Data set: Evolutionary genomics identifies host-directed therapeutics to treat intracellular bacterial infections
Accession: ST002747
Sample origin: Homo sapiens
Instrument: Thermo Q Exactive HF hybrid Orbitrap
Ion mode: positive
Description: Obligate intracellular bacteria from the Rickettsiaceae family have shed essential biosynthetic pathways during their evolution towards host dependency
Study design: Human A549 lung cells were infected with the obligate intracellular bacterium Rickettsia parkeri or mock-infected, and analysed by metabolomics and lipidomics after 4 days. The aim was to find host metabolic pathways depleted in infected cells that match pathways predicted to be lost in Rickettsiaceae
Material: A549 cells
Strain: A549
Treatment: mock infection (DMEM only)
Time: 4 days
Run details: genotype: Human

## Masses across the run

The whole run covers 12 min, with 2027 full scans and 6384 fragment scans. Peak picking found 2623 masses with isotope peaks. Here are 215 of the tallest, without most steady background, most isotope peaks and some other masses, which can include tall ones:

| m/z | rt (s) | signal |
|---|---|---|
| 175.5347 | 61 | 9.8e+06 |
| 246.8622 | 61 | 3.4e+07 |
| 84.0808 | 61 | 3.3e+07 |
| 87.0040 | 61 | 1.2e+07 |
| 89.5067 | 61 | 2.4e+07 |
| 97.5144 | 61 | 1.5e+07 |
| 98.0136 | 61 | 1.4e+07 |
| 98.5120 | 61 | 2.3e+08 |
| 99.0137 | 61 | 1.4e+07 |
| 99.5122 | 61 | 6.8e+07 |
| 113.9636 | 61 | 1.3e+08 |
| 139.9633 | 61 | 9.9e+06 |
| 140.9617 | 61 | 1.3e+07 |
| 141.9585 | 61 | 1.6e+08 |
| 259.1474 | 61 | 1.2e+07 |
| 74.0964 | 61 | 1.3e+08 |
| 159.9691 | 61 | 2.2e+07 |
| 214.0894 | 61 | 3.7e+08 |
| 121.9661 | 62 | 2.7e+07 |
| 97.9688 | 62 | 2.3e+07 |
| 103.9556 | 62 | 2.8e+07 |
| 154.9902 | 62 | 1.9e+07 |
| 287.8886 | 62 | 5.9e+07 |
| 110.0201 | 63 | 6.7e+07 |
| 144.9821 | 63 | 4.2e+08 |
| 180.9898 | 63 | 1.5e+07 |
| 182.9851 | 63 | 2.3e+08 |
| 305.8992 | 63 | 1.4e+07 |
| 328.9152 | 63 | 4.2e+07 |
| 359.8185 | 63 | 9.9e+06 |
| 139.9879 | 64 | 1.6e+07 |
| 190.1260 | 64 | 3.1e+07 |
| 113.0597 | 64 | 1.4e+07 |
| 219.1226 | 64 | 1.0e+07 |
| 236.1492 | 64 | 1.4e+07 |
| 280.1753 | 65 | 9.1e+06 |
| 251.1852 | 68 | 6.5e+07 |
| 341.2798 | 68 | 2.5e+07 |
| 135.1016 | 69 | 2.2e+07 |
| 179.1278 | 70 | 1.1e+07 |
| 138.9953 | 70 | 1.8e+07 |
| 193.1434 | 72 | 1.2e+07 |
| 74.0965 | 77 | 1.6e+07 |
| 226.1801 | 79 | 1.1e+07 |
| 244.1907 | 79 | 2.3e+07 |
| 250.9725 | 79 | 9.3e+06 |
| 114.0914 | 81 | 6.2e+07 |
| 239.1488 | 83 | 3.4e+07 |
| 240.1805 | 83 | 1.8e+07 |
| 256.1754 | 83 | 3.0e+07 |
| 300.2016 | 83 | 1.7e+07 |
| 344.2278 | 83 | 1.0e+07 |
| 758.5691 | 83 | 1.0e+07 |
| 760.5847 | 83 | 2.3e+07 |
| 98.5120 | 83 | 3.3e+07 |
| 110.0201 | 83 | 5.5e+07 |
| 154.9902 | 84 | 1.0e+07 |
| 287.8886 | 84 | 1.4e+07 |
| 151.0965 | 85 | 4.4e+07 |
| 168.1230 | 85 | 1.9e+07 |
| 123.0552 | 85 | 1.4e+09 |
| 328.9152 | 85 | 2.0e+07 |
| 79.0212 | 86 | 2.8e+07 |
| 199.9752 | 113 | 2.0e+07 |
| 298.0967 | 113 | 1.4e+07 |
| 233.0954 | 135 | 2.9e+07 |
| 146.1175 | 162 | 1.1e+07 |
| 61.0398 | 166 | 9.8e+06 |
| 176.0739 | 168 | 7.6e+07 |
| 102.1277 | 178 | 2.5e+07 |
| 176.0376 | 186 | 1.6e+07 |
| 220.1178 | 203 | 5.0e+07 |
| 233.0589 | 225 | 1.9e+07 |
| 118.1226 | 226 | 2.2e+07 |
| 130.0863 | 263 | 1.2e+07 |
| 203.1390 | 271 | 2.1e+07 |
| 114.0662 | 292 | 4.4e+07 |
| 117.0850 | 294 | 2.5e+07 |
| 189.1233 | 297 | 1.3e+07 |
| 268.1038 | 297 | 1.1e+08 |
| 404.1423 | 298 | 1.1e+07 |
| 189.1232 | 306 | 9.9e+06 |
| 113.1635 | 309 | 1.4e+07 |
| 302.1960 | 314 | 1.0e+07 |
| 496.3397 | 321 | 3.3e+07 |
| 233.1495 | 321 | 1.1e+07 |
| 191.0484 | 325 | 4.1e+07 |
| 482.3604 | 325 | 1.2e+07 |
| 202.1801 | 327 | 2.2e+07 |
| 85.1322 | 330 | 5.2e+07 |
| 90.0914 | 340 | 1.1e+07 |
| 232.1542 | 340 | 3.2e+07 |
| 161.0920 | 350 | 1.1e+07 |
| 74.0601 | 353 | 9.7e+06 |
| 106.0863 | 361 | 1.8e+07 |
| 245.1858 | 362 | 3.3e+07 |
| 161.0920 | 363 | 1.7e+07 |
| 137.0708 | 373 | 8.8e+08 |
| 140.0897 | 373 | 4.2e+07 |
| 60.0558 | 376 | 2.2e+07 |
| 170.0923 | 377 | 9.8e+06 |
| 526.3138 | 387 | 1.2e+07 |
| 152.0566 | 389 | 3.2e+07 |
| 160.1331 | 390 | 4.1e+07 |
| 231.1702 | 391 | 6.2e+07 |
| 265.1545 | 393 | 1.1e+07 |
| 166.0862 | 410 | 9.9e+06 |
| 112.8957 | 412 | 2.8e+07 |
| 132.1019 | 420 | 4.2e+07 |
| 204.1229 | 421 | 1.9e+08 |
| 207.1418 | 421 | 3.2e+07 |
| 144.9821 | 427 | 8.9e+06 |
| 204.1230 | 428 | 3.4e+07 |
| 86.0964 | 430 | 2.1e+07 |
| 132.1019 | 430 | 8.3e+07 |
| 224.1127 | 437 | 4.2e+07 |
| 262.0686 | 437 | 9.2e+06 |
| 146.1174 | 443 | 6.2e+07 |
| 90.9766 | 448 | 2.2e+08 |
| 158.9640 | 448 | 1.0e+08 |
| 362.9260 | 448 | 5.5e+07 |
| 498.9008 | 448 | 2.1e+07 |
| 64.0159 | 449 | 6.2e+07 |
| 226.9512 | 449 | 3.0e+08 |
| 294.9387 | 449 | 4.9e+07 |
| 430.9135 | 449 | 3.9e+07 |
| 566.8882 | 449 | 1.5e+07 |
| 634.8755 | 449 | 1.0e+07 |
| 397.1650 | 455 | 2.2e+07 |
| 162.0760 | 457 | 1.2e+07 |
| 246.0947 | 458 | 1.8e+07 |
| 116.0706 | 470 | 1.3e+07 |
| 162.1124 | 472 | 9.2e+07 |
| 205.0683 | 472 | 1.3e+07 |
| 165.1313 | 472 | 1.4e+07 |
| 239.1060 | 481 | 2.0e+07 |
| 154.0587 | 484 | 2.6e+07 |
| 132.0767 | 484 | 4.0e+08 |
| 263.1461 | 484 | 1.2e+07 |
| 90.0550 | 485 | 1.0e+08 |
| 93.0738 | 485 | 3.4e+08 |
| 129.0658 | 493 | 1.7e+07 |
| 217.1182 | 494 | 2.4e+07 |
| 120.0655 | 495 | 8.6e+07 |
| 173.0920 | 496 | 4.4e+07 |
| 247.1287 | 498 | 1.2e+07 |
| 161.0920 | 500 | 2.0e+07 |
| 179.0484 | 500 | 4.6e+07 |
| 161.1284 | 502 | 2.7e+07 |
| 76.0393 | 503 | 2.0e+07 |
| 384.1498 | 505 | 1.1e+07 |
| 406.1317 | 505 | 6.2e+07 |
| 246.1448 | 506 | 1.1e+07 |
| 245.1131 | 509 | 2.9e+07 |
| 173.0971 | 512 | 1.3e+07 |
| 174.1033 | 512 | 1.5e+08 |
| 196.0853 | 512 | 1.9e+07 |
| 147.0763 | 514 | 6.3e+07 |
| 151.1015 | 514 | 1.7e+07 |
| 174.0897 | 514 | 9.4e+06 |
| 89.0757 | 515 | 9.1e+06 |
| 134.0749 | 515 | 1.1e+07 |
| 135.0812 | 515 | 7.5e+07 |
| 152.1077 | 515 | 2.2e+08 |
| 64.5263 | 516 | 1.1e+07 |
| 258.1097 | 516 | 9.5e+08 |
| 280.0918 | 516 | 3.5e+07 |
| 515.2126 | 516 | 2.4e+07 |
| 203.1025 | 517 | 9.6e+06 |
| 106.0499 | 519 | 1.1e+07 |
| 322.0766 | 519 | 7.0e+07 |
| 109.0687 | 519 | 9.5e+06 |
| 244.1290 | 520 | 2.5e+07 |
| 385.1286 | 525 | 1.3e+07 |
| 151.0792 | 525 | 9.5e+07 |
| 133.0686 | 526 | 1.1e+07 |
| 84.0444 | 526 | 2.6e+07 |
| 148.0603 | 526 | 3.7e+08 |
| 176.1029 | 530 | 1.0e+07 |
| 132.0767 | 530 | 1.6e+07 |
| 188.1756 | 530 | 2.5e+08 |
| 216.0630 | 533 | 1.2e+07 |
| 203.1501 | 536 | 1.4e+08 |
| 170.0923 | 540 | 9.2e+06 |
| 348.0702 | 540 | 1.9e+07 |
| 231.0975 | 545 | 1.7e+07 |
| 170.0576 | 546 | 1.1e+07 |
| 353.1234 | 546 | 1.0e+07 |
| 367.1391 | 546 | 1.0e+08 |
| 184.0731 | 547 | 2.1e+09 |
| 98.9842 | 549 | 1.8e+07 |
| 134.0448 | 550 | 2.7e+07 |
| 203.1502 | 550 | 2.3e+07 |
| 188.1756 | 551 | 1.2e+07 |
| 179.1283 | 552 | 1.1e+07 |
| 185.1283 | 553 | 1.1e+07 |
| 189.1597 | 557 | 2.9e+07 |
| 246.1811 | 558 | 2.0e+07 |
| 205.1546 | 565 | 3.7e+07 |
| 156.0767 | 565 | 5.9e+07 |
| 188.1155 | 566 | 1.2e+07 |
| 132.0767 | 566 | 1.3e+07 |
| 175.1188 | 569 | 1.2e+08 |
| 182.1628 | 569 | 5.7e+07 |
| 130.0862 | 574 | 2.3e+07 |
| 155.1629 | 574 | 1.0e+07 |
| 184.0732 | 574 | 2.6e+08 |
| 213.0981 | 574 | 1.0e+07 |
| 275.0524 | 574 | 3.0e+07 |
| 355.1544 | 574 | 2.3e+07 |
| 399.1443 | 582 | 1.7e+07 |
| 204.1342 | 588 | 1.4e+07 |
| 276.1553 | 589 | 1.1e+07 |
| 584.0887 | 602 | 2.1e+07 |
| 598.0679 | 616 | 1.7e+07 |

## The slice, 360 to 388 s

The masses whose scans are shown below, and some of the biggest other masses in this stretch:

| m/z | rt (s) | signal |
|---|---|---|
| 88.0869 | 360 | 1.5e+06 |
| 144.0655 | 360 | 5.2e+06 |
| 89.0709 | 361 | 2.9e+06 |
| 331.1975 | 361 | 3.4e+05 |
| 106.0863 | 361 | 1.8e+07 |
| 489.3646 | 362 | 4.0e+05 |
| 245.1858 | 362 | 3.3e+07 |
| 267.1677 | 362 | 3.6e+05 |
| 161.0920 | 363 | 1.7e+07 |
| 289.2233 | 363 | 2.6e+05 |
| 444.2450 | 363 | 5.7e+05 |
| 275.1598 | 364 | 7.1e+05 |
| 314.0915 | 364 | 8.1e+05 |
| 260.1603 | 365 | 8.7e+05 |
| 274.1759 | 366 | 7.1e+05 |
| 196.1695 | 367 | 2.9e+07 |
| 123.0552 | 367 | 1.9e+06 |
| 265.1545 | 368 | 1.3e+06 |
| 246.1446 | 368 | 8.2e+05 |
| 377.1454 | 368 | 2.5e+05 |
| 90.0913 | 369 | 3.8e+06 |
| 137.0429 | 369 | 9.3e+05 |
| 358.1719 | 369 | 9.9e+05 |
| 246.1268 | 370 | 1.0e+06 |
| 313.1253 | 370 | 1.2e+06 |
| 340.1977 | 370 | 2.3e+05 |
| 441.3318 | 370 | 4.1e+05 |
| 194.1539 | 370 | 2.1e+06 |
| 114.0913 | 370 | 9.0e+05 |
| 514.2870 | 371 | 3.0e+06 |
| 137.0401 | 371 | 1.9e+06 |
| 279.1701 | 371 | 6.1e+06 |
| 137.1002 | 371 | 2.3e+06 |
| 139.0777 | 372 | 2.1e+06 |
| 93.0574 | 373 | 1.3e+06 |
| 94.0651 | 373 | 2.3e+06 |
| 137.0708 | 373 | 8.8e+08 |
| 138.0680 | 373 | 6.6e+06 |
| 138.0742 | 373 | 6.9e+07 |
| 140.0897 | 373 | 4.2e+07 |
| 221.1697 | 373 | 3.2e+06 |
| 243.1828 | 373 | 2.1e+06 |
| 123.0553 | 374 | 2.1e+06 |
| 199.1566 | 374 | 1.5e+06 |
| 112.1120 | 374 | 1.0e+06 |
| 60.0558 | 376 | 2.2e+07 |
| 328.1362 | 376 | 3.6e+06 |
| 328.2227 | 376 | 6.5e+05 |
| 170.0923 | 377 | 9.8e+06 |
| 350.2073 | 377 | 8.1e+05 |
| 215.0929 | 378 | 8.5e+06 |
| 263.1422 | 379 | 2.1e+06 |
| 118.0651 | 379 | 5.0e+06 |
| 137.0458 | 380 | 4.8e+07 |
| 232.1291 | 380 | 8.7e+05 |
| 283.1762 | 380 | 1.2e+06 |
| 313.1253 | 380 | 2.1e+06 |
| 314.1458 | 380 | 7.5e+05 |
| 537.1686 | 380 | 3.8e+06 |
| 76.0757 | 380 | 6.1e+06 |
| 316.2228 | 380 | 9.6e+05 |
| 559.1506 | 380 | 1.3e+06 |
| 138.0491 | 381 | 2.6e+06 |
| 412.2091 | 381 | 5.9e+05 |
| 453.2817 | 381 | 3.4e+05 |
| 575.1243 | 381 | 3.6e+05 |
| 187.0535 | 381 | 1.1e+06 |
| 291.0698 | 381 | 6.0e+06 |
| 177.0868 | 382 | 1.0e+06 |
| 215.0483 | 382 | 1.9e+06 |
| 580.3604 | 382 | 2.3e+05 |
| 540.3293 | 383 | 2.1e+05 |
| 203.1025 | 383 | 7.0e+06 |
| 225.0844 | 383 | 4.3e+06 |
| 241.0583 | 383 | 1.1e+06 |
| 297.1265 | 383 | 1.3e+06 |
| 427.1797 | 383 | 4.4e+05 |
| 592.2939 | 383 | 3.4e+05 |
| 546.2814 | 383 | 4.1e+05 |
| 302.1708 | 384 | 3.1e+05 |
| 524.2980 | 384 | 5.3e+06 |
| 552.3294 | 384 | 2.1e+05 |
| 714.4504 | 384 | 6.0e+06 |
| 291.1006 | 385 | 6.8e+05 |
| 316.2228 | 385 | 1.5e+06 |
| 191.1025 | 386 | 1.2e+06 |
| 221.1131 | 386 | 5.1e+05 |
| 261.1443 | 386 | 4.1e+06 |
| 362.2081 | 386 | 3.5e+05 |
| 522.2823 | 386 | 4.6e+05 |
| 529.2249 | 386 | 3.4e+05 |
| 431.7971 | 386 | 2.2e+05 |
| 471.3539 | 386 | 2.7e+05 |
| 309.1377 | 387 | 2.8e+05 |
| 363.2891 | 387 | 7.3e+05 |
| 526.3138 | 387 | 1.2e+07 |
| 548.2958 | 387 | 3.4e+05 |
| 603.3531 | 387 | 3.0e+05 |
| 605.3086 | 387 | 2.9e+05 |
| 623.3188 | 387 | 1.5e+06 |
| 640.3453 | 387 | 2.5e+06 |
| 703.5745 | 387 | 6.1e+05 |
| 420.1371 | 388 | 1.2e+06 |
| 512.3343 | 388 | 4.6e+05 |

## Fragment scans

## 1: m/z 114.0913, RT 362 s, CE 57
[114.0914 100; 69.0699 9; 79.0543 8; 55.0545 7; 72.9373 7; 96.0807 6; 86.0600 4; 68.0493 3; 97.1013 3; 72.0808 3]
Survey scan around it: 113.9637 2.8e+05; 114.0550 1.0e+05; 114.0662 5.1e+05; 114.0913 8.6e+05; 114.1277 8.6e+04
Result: Composition C6H12NO+; not identified further. (p = 0.99).
Peak assignments:
- m/z 55.0545 C4H7+ (C2H5NO lost)
- m/z 68.0493 C4H6N+ (C2H6O lost)
- m/z 69.0699 C5H9+ (CH3NO lost)
- m/z 72.0808 C4H10N+ (C2H2O lost)
- m/z 79.0543 C6H7+ (H2O + NH3 lost)
- m/z 86.0600 C4H8NO+ (C2H4 lost)
- m/z 96.0807 C6H10N+ (H2O lost)
- m/z 114.0914 C6H12NO+ (precursor)

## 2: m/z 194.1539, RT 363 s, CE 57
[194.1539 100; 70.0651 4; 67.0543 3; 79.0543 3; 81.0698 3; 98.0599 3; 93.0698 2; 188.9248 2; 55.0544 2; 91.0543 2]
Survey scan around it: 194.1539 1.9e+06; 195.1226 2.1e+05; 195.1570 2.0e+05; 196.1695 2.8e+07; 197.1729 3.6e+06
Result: Likely formula C12H19NO ([M+H]+, ion C12H20NO+). (p = 0.85).
Ranked candidates for C12H19NO [M+H]+:
- 0.15 1-azatricyclo[7.3.1.05,13]tridecan-2-one, O=C1CCC2CCCC3CCCN1C32
- 0.06 4-methyl-9-azatricyclo[7.3.0.03,5]dodecan-8-one, CC1C2CCC(=O)N3CCCC3CC12
- 0.05 C=CCC1CCCC(=O)N2CCCC12
- 0.74 something else
Peak assignments:
- m/z 55.0544 C4H7+
- m/z 67.0543 C5H7+
- m/z 70.0651 C4H8N+
- m/z 79.0543 C6H7+
- m/z 81.0698 C6H9+
- m/z 91.0543 C7H7+
- m/z 93.0698 C7H9+
- m/z 98.0599 C5H8NO+ (C7H12 lost)
- m/z 194.1539 C12H20NO+ (precursor)

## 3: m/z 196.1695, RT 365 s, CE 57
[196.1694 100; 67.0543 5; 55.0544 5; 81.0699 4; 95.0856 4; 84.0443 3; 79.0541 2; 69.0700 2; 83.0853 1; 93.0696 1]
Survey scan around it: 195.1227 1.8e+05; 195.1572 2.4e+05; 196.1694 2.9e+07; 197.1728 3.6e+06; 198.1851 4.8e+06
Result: Composition C12H22NO+; not identified further. (p = 1.00).
Peak assignments:
- m/z 55.0544 C4H7+
- m/z 67.0543 C5H7+
- m/z 69.0700 C5H9+
- m/z 79.0541 C6H7+
- m/z 81.0699 C6H9+
- m/z 83.0853 C6H11+
- m/z 84.0443 C4H6NO+
- m/z 93.0696 C7H9+
- m/z 95.0856 C7H11+
- m/z 196.1694 C12H22NO+ (precursor)

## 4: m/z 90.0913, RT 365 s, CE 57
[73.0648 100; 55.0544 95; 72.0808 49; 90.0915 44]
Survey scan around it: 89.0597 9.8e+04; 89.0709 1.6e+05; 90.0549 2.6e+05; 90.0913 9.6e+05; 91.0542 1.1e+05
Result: Composition C4H12NO+; not identified further. (p = 1.00).
Ranked candidates for C4H11NO [M+H]+:
- 0.12 4-Amino-1-butanol, NCCCCO
- 0.88 something else
Peak assignments:
- m/z 55.0544 C4H7+ (H2O + NH3 lost)
- m/z 72.0808 C4H10N+ (H2O lost)
- m/z 73.0648 C4H9O+ (NH3 lost)
- m/z 90.0915 C4H12NO+ (precursor)

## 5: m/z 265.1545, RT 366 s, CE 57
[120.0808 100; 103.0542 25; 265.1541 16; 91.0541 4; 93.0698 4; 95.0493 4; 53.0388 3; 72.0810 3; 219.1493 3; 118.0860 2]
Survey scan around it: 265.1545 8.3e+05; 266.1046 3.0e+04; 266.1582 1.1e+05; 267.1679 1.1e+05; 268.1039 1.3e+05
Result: Likely Phenylalanylvaline, CC(C)C(NC(=O)C(N)Cc1ccccc1)C(=O)O or a close isomer (C14H20N2O3, [M+H]+). (p = 0.78). Likely class: Carboxylic acids and derivatives.
Peak assignments:
- m/z 91.0541 C7H7+
- m/z 93.0698 C7H9+
- m/z 103.0542 C8H7+
- m/z 120.0808 C8H10N+
- m/z 265.1541 C14H21N2O3+ (precursor)

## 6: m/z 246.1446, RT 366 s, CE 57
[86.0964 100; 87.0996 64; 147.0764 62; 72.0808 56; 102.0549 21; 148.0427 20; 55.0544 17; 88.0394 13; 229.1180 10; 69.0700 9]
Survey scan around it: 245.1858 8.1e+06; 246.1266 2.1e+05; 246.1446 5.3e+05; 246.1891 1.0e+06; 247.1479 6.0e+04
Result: Best ion formula, uncertain: C10H20N3O4+. (p = 0.80) Likely class: Carboxylic acids and derivatives. The spectrum may be mixed.
Peak assignments:
- m/z 55.0544 C4H7+
- m/z 69.0700 C5H9+
- m/z 72.0808 C4H10N+
- m/z 86.0964 C5H12N+
- m/z 88.0394 C3H6NO2+
- m/z 102.0549 C4H8NO2+
- m/z 147.0764 C5H11N2O3+ (C5H9NO lost)
- m/z 229.1180 C10H17N2O4+ (NH3 lost)

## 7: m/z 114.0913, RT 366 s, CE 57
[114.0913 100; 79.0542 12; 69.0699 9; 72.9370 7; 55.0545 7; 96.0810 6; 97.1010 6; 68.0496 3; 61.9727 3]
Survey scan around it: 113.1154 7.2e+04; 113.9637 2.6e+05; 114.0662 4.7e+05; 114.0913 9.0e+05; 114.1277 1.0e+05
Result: Composition C6H12NO+; not identified further. Possibly formed in the source. (p = 0.99).
Peak assignments:
- m/z 55.0545 C4H7+ (C2H5NO lost)
- m/z 68.0496 C4H6N+ (C2H6O lost)
- m/z 69.0699 C5H9+ (CH3NO lost)
- m/z 79.0542 C6H7+ (H2O + NH3 lost)
- m/z 96.0810 C6H10N+ (H2O lost)
- m/z 114.0913 C6H12NO+ (precursor)

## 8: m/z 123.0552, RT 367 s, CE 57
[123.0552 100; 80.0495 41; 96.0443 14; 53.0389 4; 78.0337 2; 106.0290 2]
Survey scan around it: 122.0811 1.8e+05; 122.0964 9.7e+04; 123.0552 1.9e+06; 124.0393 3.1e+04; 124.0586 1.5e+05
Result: [M+H]+ of Nicotinamide (C6H6N2O); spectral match. NC(=O)c1cccnc1. Belongs to Pyridines and derivatives.
Peak assignments:
- m/z 53.0389 C4H5+ (C2H2N2O lost)
- m/z 78.0337 C5H4N+ (CH3NO lost)
- m/z 80.0495 C5H6N+ (HNCO lost)
- m/z 96.0443 C5H6NO+ (HCN lost)
- m/z 106.0290 C6H4NO+ (NH3 lost)
- m/z 123.0552 C6H7N2O+ (precursor)

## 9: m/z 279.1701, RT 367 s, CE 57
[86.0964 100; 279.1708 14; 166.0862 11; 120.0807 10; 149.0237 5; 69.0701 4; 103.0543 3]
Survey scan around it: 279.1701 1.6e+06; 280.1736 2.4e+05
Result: [M+H]+ of H-Leu-Phe-OH (C15H22N2O3); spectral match. CC(C)CC(N)C(=O)NC(Cc1ccccc1)C(=O)O Stereochemistry is not determined. Compound class: Carboxylic acids and derivatives.
Peak assignments:
- m/z 86.0964 C5H12N+
- m/z 120.0807 C8H10N+
- m/z 149.0237 C8H5O3+
- m/z 166.0862 C9H12NO2+
- m/z 279.1708 C15H23N2O3+ (precursor)

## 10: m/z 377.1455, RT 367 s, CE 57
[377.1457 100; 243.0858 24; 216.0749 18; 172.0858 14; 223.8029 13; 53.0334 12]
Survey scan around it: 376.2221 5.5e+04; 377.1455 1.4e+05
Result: [M+H]+ of C17H20N4O6: Riboflavin, Cc1cc2nc3c(=O)[nH]c(=O)nc-3n(CC(O)C(O)C(O)CO)c2cc1C, or an isomer much like it. (p = 0.91). Likely class: Pteridines and derivatives.
Ranked candidates for C17H20N4O6 [M+H]+:
- 0.44 Riboflavin, Cc1cc2nc3c(=O)[nH]c(=O)nc-3n(CC(O)C(O)C(O)CO)c2cc1C
- 0.06 Cc1ccc2c(nc3c(=O)[nH]c(=O)nc-3n2CC(O)C(O)C(O)CO)c1C
- 0.05 Cc1cc2nc3[nH]c(=O)n(CC(O)C(O)C(O)CO)c(=O)c3nc2cc1C
- 0.45 something else
Peak assignments:
- m/z 216.0749 C8H12N2O5+•
- m/z 243.0858 C11H15O6+
- m/z 377.1457 C17H21N4O6+ (precursor)

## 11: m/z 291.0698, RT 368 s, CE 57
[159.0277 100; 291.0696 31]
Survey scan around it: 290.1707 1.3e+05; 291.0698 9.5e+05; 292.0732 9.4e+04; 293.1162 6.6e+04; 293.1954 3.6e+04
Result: Best ion formula, uncertain: C10H12N4NaO5+. A better scan would help confirm this. (p = 0.77).
Ranked candidates for C10H12N4O5 [M+Na]+:
- 0.26 Inosine, O=c1nc[nH]c2c1ncn2C1OC(CO)C(O)C1O
- 0.74 something else
Peak assignments:
- m/z 159.0277 C5H4N4NaO+
- m/z 291.0696 C10H12N4NaO5+ (precursor)

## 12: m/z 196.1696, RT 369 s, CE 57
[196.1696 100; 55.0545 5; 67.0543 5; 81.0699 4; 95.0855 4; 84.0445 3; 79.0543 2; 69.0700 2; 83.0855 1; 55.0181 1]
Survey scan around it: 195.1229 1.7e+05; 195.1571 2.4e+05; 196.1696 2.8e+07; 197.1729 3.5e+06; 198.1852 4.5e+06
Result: Composition C12H22NO+; not identified further. (p = 1.00).
Peak assignments:
- m/z 55.0181 C3H3O+
- m/z 55.0545 C4H7+
- m/z 67.0543 C5H7+
- m/z 69.0700 C5H9+
- m/z 79.0543 C6H7+
- m/z 81.0699 C6H9+
- m/z 83.0855 C6H11+
- m/z 84.0445 C4H6NO+
- m/z 95.0855 C7H11+
- m/z 196.1696 C12H22NO+ (precursor)

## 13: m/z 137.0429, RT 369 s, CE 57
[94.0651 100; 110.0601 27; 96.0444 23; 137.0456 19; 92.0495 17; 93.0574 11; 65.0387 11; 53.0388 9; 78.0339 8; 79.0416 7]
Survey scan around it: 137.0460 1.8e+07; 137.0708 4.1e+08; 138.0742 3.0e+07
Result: Low-mass fragments fit 65.0387 C5H5+, 53.0388 C4H5+. The spectrum may be mixed.

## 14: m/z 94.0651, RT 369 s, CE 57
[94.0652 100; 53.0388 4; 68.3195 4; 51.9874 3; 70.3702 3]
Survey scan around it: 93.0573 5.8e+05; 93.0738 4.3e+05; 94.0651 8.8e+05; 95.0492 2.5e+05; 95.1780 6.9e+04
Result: Composition C6H8N+; not identified further. A better scan would help confirm this.

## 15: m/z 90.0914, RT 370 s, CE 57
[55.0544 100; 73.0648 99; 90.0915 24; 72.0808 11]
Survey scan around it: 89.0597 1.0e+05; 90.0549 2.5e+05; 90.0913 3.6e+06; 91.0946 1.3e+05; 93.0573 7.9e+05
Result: Composition C4H12NO+; not identified further. (p = 1.00).
Ranked candidates for C4H11NO [M+H]+:
- 0.12 4-Amino-1-butanol, NCCCCO
- 0.88 something else
Peak assignments:
- m/z 55.0544 C4H7+ (H2O + NH3 lost)
- m/z 72.0808 C4H10N+ (H2O lost)
- m/z 73.0648 C4H9O+ (NH3 lost)
- m/z 90.0915 C4H12NO+ (precursor)

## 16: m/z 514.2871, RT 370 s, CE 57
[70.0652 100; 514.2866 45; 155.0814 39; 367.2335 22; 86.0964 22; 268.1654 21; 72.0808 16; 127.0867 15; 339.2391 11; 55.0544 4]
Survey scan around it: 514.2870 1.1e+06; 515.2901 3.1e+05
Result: Likely formula C23H39N5O8 ([M+H]+, ion C23H40N5O8+). (p = 0.99). Likely class: Polypeptides.
Peak assignments:
- m/z 70.0652 C4H8N+
- m/z 72.0808 C4H10N+
- m/z 86.0964 C5H12N+
- m/z 127.0867 C6H11N2O+
- m/z 155.0814 C7H11N2O2+
- m/z 268.1654 C13H22N3O3+
- m/z 339.2391 C17H31N4O3+
- m/z 514.2866 C23H40N5O8+ (precursor)

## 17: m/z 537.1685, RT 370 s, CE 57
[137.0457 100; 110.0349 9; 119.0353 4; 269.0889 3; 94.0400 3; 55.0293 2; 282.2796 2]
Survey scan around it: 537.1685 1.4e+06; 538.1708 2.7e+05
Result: Composition C20H25N8O10+; not identified further. (p = 1.00). Likely class: Purine nucleosides.
Peak assignments:
- m/z 110.0349 C4H4N3O+
- m/z 137.0457 C5H5N4O+

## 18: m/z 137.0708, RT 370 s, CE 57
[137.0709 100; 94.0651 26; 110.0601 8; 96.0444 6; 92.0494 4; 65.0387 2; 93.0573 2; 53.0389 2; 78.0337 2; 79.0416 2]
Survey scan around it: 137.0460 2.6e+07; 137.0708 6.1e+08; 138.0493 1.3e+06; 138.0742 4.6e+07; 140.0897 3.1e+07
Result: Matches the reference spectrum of 1-Methylnicotinamide. Formula C7H9N2O, ion [M]+, structure C[n+]1cccc(C(N)=O)c1. (Pyridines and derivatives).
Peak assignments:
- m/z 53.0389 C4H5+ (C3H4N2O lost)
- m/z 65.0387 C5H5+ (C2H4N2O lost)
- m/z 78.0337 C5H4N+ (C2H5NO lost)
- m/z 92.0494 C6H6N+ (CH3NO lost)
- m/z 94.0651 C6H8N+ (HNCO lost)
- m/z 96.0444 C5H6NO+ (C2H3N lost)
- m/z 110.0601 C6H8NO+ (HCN lost)
- m/z 137.0709 C7H9N2O+ (precursor)

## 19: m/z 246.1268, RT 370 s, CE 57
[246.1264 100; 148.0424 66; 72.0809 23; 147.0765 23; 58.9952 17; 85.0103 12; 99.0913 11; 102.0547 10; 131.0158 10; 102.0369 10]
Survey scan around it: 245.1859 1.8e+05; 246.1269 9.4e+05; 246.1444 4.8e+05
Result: Low-mass fragments fit 102.0547 C4H8NO2+, 99.0913 C5H11N2+, 72.0809 C4H10N+.

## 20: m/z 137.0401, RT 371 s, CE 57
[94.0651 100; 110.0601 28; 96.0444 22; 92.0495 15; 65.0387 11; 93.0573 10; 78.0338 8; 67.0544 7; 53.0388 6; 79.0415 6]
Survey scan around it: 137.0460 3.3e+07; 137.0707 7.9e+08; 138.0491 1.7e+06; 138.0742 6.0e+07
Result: Low-mass fragments fit 65.0387 C5H5+. The spectrum may be mixed.

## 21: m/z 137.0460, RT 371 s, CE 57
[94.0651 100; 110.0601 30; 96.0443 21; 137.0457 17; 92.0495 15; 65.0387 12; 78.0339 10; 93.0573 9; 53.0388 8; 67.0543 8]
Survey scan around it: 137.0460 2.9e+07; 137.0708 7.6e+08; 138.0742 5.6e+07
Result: Likely formula C5H4N4O ([M+H]+, ion C5H5N4O+). The spectrum may be mixed.

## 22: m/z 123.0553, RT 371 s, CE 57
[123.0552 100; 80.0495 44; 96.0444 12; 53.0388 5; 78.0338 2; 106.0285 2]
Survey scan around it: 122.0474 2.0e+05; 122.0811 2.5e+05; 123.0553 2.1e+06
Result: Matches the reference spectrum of Nicotinamide. Formula C6H6N2O, ion [M+H]+, structure NC(=O)c1cccnc1. Compound class: Pyridines and derivatives.
Peak assignments:
- m/z 53.0388 C4H5+ (C2H2N2O lost)
- m/z 78.0338 C5H4N+ (CH3NO lost)
- m/z 80.0495 C5H6N+ (HNCO lost)
- m/z 96.0444 C5H6NO+ (HCN lost)
- m/z 106.0285 C6H4NO+ (NH3 lost)
- m/z 123.0552 C6H7N2O+ (precursor)

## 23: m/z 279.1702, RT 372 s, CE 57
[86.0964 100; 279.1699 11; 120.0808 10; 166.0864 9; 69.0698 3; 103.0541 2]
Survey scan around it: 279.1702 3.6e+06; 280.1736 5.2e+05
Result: [M+H]+ of C15H22N2O3; a weak lead is H-Leu-Phe-OH, CC(C)CC(N)C(=O)NC(Cc1ccccc1)C(=O)O or something close to it. (p = 0.52). Likely class: Carboxylic acids and derivatives.
Peak assignments:
- m/z 86.0964 C5H12N+
- m/z 120.0808 C8H10N+
- m/z 166.0864 C9H12NO2+
- m/z 279.1699 C15H23N2O3+ (precursor)

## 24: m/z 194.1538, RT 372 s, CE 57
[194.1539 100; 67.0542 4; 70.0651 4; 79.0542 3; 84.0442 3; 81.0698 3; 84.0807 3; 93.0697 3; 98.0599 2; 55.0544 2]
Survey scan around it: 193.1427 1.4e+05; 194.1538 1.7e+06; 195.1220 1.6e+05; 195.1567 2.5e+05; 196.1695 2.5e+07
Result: Likely formula C12H19NO ([M+H]+, ion C12H20NO+). (p = 0.86).
Ranked candidates for C12H19NO [M+H]+:
- 0.15 1-azatricyclo[7.3.1.05,13]tridecan-2-one, O=C1CCC2CCCC3CCCN1C32
- 0.06 4-methyl-9-azatricyclo[7.3.0.03,5]dodecan-8-one, CC1C2CCC(=O)N3CCCC3CC12
- 0.05 C=CCC1CCCC(=O)N2CCCC12
- 0.74 something else
Peak assignments:
- m/z 55.0544 C4H7+
- m/z 67.0542 C5H7+
- m/z 70.0651 C4H8N+
- m/z 79.0542 C6H7+
- m/z 81.0698 C6H9+
- m/z 84.0442 C4H6NO+
- m/z 84.0807 C5H10N+
- m/z 93.0697 C7H9+
- m/z 98.0599 C5H8NO+ (C7H12 lost)
- m/z 194.1539 C12H20NO+ (precursor)

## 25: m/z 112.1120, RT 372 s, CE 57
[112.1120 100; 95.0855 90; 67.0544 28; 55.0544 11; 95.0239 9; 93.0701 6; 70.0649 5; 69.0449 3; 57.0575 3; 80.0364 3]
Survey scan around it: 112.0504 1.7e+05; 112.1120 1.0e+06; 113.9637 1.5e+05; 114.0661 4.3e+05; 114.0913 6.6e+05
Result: Composition C7H14N+; not identified further. (p = 1.00).
Peak assignments:
- m/z 55.0544 C4H7+ (C3H7N lost)
- m/z 67.0544 C5H7+ (C2H7N lost)
- m/z 70.0649 C4H8N+ (C3H6 lost)
- m/z 95.0855 C7H11+ (NH3 lost)
- m/z 112.1120 C7H14N+ (precursor)

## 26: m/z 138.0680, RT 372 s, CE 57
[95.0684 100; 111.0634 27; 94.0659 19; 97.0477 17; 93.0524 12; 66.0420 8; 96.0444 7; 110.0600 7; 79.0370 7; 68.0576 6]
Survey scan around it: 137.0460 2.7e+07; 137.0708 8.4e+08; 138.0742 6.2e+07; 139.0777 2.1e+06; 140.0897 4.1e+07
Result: Low-mass fragments fit 110.0600 C6H8NO+, 96.0444 C5H6NO+. The spectrum may be mixed.

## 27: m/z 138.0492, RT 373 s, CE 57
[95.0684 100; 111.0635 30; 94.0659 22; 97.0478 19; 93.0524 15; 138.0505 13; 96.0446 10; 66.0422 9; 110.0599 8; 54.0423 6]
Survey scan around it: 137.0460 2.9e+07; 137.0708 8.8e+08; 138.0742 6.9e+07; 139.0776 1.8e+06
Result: Composition C5H5N4O+; not identified further. What was isolated is the M+1 isotope of that ion. The spectrum may be mixed.

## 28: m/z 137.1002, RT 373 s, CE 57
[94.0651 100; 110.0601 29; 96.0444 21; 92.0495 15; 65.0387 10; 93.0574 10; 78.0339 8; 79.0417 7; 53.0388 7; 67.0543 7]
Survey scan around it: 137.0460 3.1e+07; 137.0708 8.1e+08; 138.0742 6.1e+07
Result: No annotation. The spectrum may be mixed.

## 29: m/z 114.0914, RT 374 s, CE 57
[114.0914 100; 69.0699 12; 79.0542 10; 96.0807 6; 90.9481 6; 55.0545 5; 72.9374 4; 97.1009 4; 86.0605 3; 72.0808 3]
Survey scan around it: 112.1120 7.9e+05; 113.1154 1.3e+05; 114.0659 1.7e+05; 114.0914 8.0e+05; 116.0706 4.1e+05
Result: Composition C6H12NO+; not identified further. Possibly formed in the source. (p = 1.00).
Peak assignments:
- m/z 55.0545 C4H7+ (C2H5NO lost)
- m/z 69.0699 C5H9+ (CH3NO lost)
- m/z 72.0808 C4H10N+ (C2H2O lost)
- m/z 79.0542 C6H7+ (H2O + NH3 lost)
- m/z 86.0605 C4H8NO+ (C2H4 lost)
- m/z 96.0807 C6H10N+ (H2O lost)
- m/z 114.0914 C6H12NO+ (precursor)

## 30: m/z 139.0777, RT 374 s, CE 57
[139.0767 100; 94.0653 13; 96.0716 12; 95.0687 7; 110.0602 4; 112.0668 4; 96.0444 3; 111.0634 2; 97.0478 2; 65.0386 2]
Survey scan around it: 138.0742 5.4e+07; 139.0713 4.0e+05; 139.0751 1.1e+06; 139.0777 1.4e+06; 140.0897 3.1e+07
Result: Composition C7H9N2O+; not identified further. What was isolated is the M+2 isotope of that ion. The spectrum may be mixed.

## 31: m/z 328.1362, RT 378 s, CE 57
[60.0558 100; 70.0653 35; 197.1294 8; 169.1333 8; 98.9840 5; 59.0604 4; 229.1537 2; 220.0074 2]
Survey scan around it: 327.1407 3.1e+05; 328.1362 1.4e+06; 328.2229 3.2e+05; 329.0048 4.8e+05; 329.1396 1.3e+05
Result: Low-mass fragments fit 169.1333 C9H17N2O+, 70.0653 C4H8N+.

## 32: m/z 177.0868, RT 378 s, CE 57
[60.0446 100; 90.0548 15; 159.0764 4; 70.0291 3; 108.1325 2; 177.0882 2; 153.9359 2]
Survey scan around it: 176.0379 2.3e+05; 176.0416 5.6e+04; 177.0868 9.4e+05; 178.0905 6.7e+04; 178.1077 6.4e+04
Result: [M+H]+ of C6H12N2O4; a weak lead is H-ser-ala-oh, CC(NC(=O)C(N)CO)C(=O)O or something close to it. (p = 0.69). Likely class: Carboxylic acids and derivatives.
Peak assignments:
- m/z 60.0446 C2H6NO+
- m/z 90.0548 C3H8NO2+ (C3H5NO2 lost)
- m/z 159.0764 C6H11N2O3+ (H2O lost)
- m/z 177.0882 C6H13N2O4+ (precursor)

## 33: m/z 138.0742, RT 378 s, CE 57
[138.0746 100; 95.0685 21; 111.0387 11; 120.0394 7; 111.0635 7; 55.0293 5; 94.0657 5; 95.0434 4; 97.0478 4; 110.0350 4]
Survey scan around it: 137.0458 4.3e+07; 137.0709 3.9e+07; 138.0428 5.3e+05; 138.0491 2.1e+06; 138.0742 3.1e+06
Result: Composition C7H9N2O+; not identified further. What was isolated is the M+1 isotope of that ion. The spectrum may be mixed.

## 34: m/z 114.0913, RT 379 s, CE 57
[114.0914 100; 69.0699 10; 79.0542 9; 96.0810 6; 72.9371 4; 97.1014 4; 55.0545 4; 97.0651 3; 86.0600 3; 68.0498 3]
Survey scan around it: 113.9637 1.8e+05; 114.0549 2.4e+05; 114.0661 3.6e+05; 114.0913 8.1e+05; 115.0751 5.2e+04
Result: Composition C6H12NO+; not identified further. (p = 1.00).
Peak assignments:
- m/z 55.0545 C4H7+ (C2H5NO lost)
- m/z 68.0498 C4H6N+ (C2H6O lost)
- m/z 69.0699 C5H9+ (CH3NO lost)
- m/z 79.0542 C6H7+ (H2O + NH3 lost)
- m/z 86.0600 C4H8NO+ (C2H4 lost)
- m/z 96.0810 C6H10N+ (H2O lost)
- m/z 97.0651 C6H9O+ (NH3 lost)
- m/z 114.0914 C6H12NO+ (precursor)

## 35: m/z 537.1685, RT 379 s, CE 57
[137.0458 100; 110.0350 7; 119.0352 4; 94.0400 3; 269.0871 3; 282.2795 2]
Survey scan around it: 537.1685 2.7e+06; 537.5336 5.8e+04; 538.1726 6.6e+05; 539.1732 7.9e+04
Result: Composition C20H25N8O10+; not identified further. (p = 1.00). Likely class: Purine nucleosides.
Peak assignments:
- m/z 110.0350 C4H4N3O+
- m/z 119.0352 C5H3N4+
- m/z 137.0458 C5H5N4O+

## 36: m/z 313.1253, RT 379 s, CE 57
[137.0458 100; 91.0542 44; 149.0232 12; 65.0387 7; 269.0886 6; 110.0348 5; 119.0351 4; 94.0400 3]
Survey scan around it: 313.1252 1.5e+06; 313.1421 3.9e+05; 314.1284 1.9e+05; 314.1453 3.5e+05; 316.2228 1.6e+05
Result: Formula candidates: C11H17N6O5+ 0.71. Under C11H17N6O5+: fragments: 269.0886 C10H13N4O5+, 137.0458 C5H5N4O+, 110.0348 C4H4N3O+, 91.0542 C7H7+, 65.0387 C5H5+.

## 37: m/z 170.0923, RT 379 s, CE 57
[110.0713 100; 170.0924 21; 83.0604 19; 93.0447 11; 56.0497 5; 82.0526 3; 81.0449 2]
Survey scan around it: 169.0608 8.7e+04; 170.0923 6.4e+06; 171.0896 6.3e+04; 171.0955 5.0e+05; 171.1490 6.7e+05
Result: [M+H]+, C7H11N3O2, COC(=O)C(N)Cc1cnc[nH]1, Histidine methyl ester [level 2]. Compound class: Organic acids and derivatives / Carboxylic acids and derivatives.
Peak assignments:
- m/z 56.0497 C3H6N+
- m/z 81.0449 C4H5N2+ (C3H7NO2 lost)
- m/z 83.0604 C4H7N2+ (C3H5NO2 lost)
- m/z 93.0447 C5H5N2+ (C2H7NO2 lost)
- m/z 110.0713 C5H8N3+ histidine immonium
- m/z 170.0924 C7H12N3O2+ (precursor)

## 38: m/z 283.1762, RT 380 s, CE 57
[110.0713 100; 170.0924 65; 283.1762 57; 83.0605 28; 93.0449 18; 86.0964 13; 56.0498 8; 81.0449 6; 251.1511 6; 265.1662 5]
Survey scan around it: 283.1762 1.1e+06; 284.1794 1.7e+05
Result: Likely formula C13H22N4O3 ([M+H]+, ion C13H23N4O3+). (p = 0.98). Likely class: Carboxylic acids and derivatives.
Ranked candidates for C13H22N4O3 [M+H]+:
- 0.19 COC(=O)C(Cc1cnc[nH]1)NC(=O)C(N)CC(C)C (in silico)
- 0.81 something else
Peak assignments:
- m/z 56.0498 C3H6N+
- m/z 81.0449 C4H5N2+
- m/z 83.0605 C4H7N2+
- m/z 86.0964 C5H12N+
- m/z 93.0449 C5H5N2+
- m/z 110.0713 C5H8N3+
- m/z 170.0924 C7H12N3O2+
- m/z 251.1511 C12H19N4O2+ (CH4O lost)
- m/z 265.1662 C13H21N4O2+ (H2O lost)
- m/z 283.1762 C13H23N4O3+ (precursor)

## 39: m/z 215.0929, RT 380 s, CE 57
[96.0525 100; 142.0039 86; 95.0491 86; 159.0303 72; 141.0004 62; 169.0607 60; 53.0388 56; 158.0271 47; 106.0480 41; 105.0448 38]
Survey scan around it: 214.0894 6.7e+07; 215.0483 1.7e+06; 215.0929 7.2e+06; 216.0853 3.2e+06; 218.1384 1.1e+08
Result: Neutral losses: C4H8 to 159.0303. Low-mass fragments fit 105.0448 C6H5N2+, 95.0491 C6H7O+, 53.0388 C4H5+.

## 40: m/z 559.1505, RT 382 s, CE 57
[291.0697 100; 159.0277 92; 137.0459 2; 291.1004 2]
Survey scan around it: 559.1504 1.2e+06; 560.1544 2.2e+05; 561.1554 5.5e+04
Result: This mass peaks at the same time as that of scan 11, and together they fit one molecule, C10H12N4O5, as [M+Na]+ there and [2M+Na]+ here. [2M+Na]+ of C10H12N4O5; a weak lead is Inosine, O=c1nc[nH]c2c1ncn2C1OC(CO)C(O)C1O or something close to it. This ion alone may not settle the call. (p = 0.60).
Peak assignments:
- m/z 159.0277 C5H4N4NaO+
- m/z 291.0697 C10H12N4NaO5+

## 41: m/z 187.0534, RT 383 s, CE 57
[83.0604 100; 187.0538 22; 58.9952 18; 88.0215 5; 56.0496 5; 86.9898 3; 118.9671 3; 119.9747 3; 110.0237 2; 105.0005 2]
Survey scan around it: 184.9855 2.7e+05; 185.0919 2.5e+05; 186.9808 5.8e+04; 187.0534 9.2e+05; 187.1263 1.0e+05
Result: Composition C7H11N2O2S+; not identified further. (p = 0.99).
Ranked candidates for C7H10N2O2S [M+H]+:
- 0.41 CC=C(N)C1=NC(C(=O)O)CS1
- 0.05 O=C(O)C(CS)Nc1ccc[nH]1 (in silico)
- 0.54 something else
Peak assignments:
- m/z 56.0496 C3H6N+
- m/z 58.9952 C2H3S+
- m/z 83.0604 C4H7N2+
- m/z 88.0215 C3H6NS+ (C4H5NO2 lost)
- m/z 187.0538 C7H11N2O2S+ (precursor)

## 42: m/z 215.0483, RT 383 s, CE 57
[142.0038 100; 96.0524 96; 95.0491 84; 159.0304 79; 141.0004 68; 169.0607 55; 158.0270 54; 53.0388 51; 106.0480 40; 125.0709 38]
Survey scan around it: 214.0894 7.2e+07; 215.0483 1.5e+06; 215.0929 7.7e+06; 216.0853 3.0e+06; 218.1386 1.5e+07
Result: Composition C8H11N2O3S+; not identified further. (p = 0.98) The spectrum may be mixed.
Peak assignments:
- m/z 53.0388 C4H5+
- m/z 95.0491 C6H7O+
- m/z 125.0709 C6H9N2O+ (C2H2O2S lost)
- m/z 141.0004 C6H5O2S+ (C2H6N2O lost)
- m/z 158.0270 C6H8NO2S+ (C2H3NO lost)
- m/z 169.0607 C7H9N2O3+ (CH2S lost)

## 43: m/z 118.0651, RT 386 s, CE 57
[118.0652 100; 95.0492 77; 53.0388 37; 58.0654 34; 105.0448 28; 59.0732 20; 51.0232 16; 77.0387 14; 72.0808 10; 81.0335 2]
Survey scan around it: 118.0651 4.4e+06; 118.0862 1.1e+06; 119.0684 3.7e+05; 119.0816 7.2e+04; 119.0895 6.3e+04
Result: Composition C8H8N+; not identified further.

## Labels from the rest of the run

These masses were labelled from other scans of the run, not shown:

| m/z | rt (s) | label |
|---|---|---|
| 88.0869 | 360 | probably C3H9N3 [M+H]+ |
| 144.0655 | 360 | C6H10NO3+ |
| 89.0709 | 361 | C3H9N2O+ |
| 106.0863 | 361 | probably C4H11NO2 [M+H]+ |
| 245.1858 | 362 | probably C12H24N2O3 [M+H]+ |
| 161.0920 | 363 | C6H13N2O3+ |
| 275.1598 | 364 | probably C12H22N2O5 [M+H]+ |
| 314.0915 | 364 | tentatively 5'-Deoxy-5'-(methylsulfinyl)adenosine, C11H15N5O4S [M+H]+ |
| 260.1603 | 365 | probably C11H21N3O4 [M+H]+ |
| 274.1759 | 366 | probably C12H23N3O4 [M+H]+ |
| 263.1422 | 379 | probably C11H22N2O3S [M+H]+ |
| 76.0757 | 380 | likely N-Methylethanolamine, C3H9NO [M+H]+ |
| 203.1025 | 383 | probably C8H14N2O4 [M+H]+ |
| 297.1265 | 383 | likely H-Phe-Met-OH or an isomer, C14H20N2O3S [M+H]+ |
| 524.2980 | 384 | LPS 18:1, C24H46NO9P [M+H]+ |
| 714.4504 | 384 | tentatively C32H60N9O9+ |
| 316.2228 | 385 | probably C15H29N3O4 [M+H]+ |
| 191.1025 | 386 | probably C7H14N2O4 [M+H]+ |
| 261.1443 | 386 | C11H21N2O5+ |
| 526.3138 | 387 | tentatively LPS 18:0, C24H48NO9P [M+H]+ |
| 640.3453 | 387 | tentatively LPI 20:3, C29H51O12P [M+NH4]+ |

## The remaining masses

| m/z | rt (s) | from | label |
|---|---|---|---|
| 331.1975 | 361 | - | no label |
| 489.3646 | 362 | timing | probably [2M+H]+ of the molecule that gives 245.1858 (C12H24N2O3) |
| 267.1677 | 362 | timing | probably [M+Na]+ of the molecule that gives 245.1858 (C12H24N2O3) |
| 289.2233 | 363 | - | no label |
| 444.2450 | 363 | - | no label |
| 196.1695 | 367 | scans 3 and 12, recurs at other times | C12H22NO+ (perhaps background, or a peak's tail) |
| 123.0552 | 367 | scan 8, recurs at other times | putatively Nicotinamide, C6H6N2O [M+H]+ (perhaps background, or a peak's tail) |
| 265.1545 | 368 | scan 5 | likely Phenylalanylvaline or an isomer, C14H20N2O3 [M+H]+ |
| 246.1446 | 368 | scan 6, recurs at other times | tentatively C10H20N3O4+ (the spectrum may be mixed) (perhaps background, or a peak's tail) |
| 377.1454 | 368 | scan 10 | Riboflavin or an isomer, C17H20N4O6 [M+H]+ |
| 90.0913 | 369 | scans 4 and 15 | C4H12NO+ |
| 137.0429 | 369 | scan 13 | no label |
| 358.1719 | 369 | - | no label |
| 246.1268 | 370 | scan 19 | no label |
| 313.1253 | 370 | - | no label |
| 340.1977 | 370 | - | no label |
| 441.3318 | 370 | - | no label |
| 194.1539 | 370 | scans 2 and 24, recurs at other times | probably C12H19NO [M+H]+ (perhaps background, or a peak's tail) |
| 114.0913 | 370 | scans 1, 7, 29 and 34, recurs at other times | C6H12NO+ (perhaps background, or a peak's tail) |
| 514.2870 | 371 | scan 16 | probably C23H39N5O8 [M+H]+ |
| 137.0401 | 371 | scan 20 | no label |
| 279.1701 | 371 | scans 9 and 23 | putatively H-Leu-Phe-OH or an isomer, C15H22N2O3 [M+H]+ |
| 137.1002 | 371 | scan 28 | no label |
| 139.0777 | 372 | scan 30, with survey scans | probably an isotope peak of 137.0708 |
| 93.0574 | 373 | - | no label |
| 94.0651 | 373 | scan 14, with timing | C6H8N+, probably an in-source fragment of the molecule that gives 137.0708 (putatively 1-Methylnicotinamide) |
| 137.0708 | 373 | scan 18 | putatively 1-Methylnicotinamide, C7H9N2O [M]+ |
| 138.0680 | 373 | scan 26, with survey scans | probably an isotope peak of 137.0708 |
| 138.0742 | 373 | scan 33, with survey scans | probably an isotope peak of 137.0708 |
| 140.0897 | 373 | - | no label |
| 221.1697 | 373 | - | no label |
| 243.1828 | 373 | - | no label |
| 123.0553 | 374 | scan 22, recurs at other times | putatively Nicotinamide, C6H6N2O [M+H]+ (perhaps background, or a peak's tail) |
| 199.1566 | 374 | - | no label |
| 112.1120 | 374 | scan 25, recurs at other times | C7H14N+ (perhaps background, or a peak's tail) |
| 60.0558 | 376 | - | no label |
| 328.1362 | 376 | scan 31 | no label |
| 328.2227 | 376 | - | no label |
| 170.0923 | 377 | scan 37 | putatively Histidine methyl ester, C7H11N3O2 [M+H]+ |
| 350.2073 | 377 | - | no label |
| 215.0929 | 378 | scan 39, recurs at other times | no label (perhaps background, or a peak's tail) |
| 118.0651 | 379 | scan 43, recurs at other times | probably C8H8N+ (perhaps background, or a peak's tail) |
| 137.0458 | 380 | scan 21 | probably C5H4N4O [M+H]+ (the spectrum may be mixed) |
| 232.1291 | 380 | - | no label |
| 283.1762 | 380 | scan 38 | probably C13H22N4O3 [M+H]+ |
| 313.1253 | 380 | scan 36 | no label |
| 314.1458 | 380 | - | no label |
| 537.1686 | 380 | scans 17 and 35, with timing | probably [2M+H]+ of the molecule that gives 559.1506 (tentatively Inosine or an isomer) |
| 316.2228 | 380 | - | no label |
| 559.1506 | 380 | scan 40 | tentatively Inosine or an isomer, C10H12N4O5 [2M+Na]+ |
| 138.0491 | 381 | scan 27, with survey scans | probably an isotope peak of 137.0458 |
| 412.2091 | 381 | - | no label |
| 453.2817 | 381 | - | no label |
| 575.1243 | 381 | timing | probably [2M+K]+ of the molecule that gives 559.1506 (tentatively Inosine or an isomer) |
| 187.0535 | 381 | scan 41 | C7H11N2O2S+ |
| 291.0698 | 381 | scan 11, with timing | probably [M+Na]+ of the molecule that gives 559.1506 (tentatively Inosine or an isomer) |
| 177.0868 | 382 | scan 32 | tentatively H-ser-ala-oh or an isomer, C6H12N2O4 [M+H]+ |
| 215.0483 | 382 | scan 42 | C8H11N2O3S+ (the spectrum may be mixed) |
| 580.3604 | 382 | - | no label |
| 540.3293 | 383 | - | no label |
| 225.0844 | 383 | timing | probably [M+Na]+ of the molecule that gives 203.1025 (C8H14N2O4) |
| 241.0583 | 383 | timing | probably [M+K]+ of the molecule that gives 203.1025 (C8H14N2O4) |
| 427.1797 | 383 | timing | probably [2M+Na]+ of the molecule that gives 203.1025 (C8H14N2O4) |
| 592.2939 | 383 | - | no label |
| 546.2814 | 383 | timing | probably [M+Na]+ of the molecule that gives 524.2980 (LPS 18:1) |
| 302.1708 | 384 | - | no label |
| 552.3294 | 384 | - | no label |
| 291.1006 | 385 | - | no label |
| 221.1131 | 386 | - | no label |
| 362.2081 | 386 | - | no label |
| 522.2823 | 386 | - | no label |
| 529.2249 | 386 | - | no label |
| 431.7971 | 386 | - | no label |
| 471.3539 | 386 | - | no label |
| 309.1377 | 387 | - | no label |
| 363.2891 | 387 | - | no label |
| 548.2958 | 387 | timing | probably [M+Na]+ of the molecule that gives 526.3138 (tentatively LPS 18:0) |
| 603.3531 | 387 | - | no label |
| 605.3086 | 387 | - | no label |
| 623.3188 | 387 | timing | probably [M+H]+ of the molecule that gives 640.3453 (tentatively LPI 20:3) |
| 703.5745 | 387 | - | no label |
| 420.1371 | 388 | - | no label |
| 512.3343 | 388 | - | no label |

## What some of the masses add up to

- At 362 s, 3 masses probably come from one molecule, C12H24N2O3: 245.1858 [M+H]+, 267.1677 [M+Na]+ and 489.3646 [2M+H]+.
- At 373 s, 2 masses probably come from one molecule, putatively 1-Methylnicotinamide (C7H9N2O): 137.0708 [M]+ and 94.0651 fragment.
- At 380 s, 4 masses probably come from one molecule, tentatively Inosine or an isomer (C10H12N4O5): 559.1506 [2M+Na]+, 291.0698 [M+Na]+, 537.1686 [2M+H]+ and 575.1243 [2M+K]+.
- At 383 s, 4 masses probably come from one molecule, C8H14N2O4: 203.1025 [M+H]+, 225.0844 [M+Na]+, 241.0583 [M+K]+ and 427.1797 [2M+Na]+.
- At 384 s, 2 masses probably come from one molecule, LPS 18:1 (C24H46NO9P): 524.2980 [M+H]+ and 546.2814 [M+Na]+.
- At 387 s, 2 masses probably come from one molecule, tentatively LPS 18:0 (C24H48NO9P): 526.3138 [M+H]+ and 548.2958 [M+Na]+.
- At 387 s, 2 masses probably come from one molecule, tentatively LPI 20:3 (C29H51O12P): 640.3453 [M+NH4]+ and 623.3188 [M+H]+.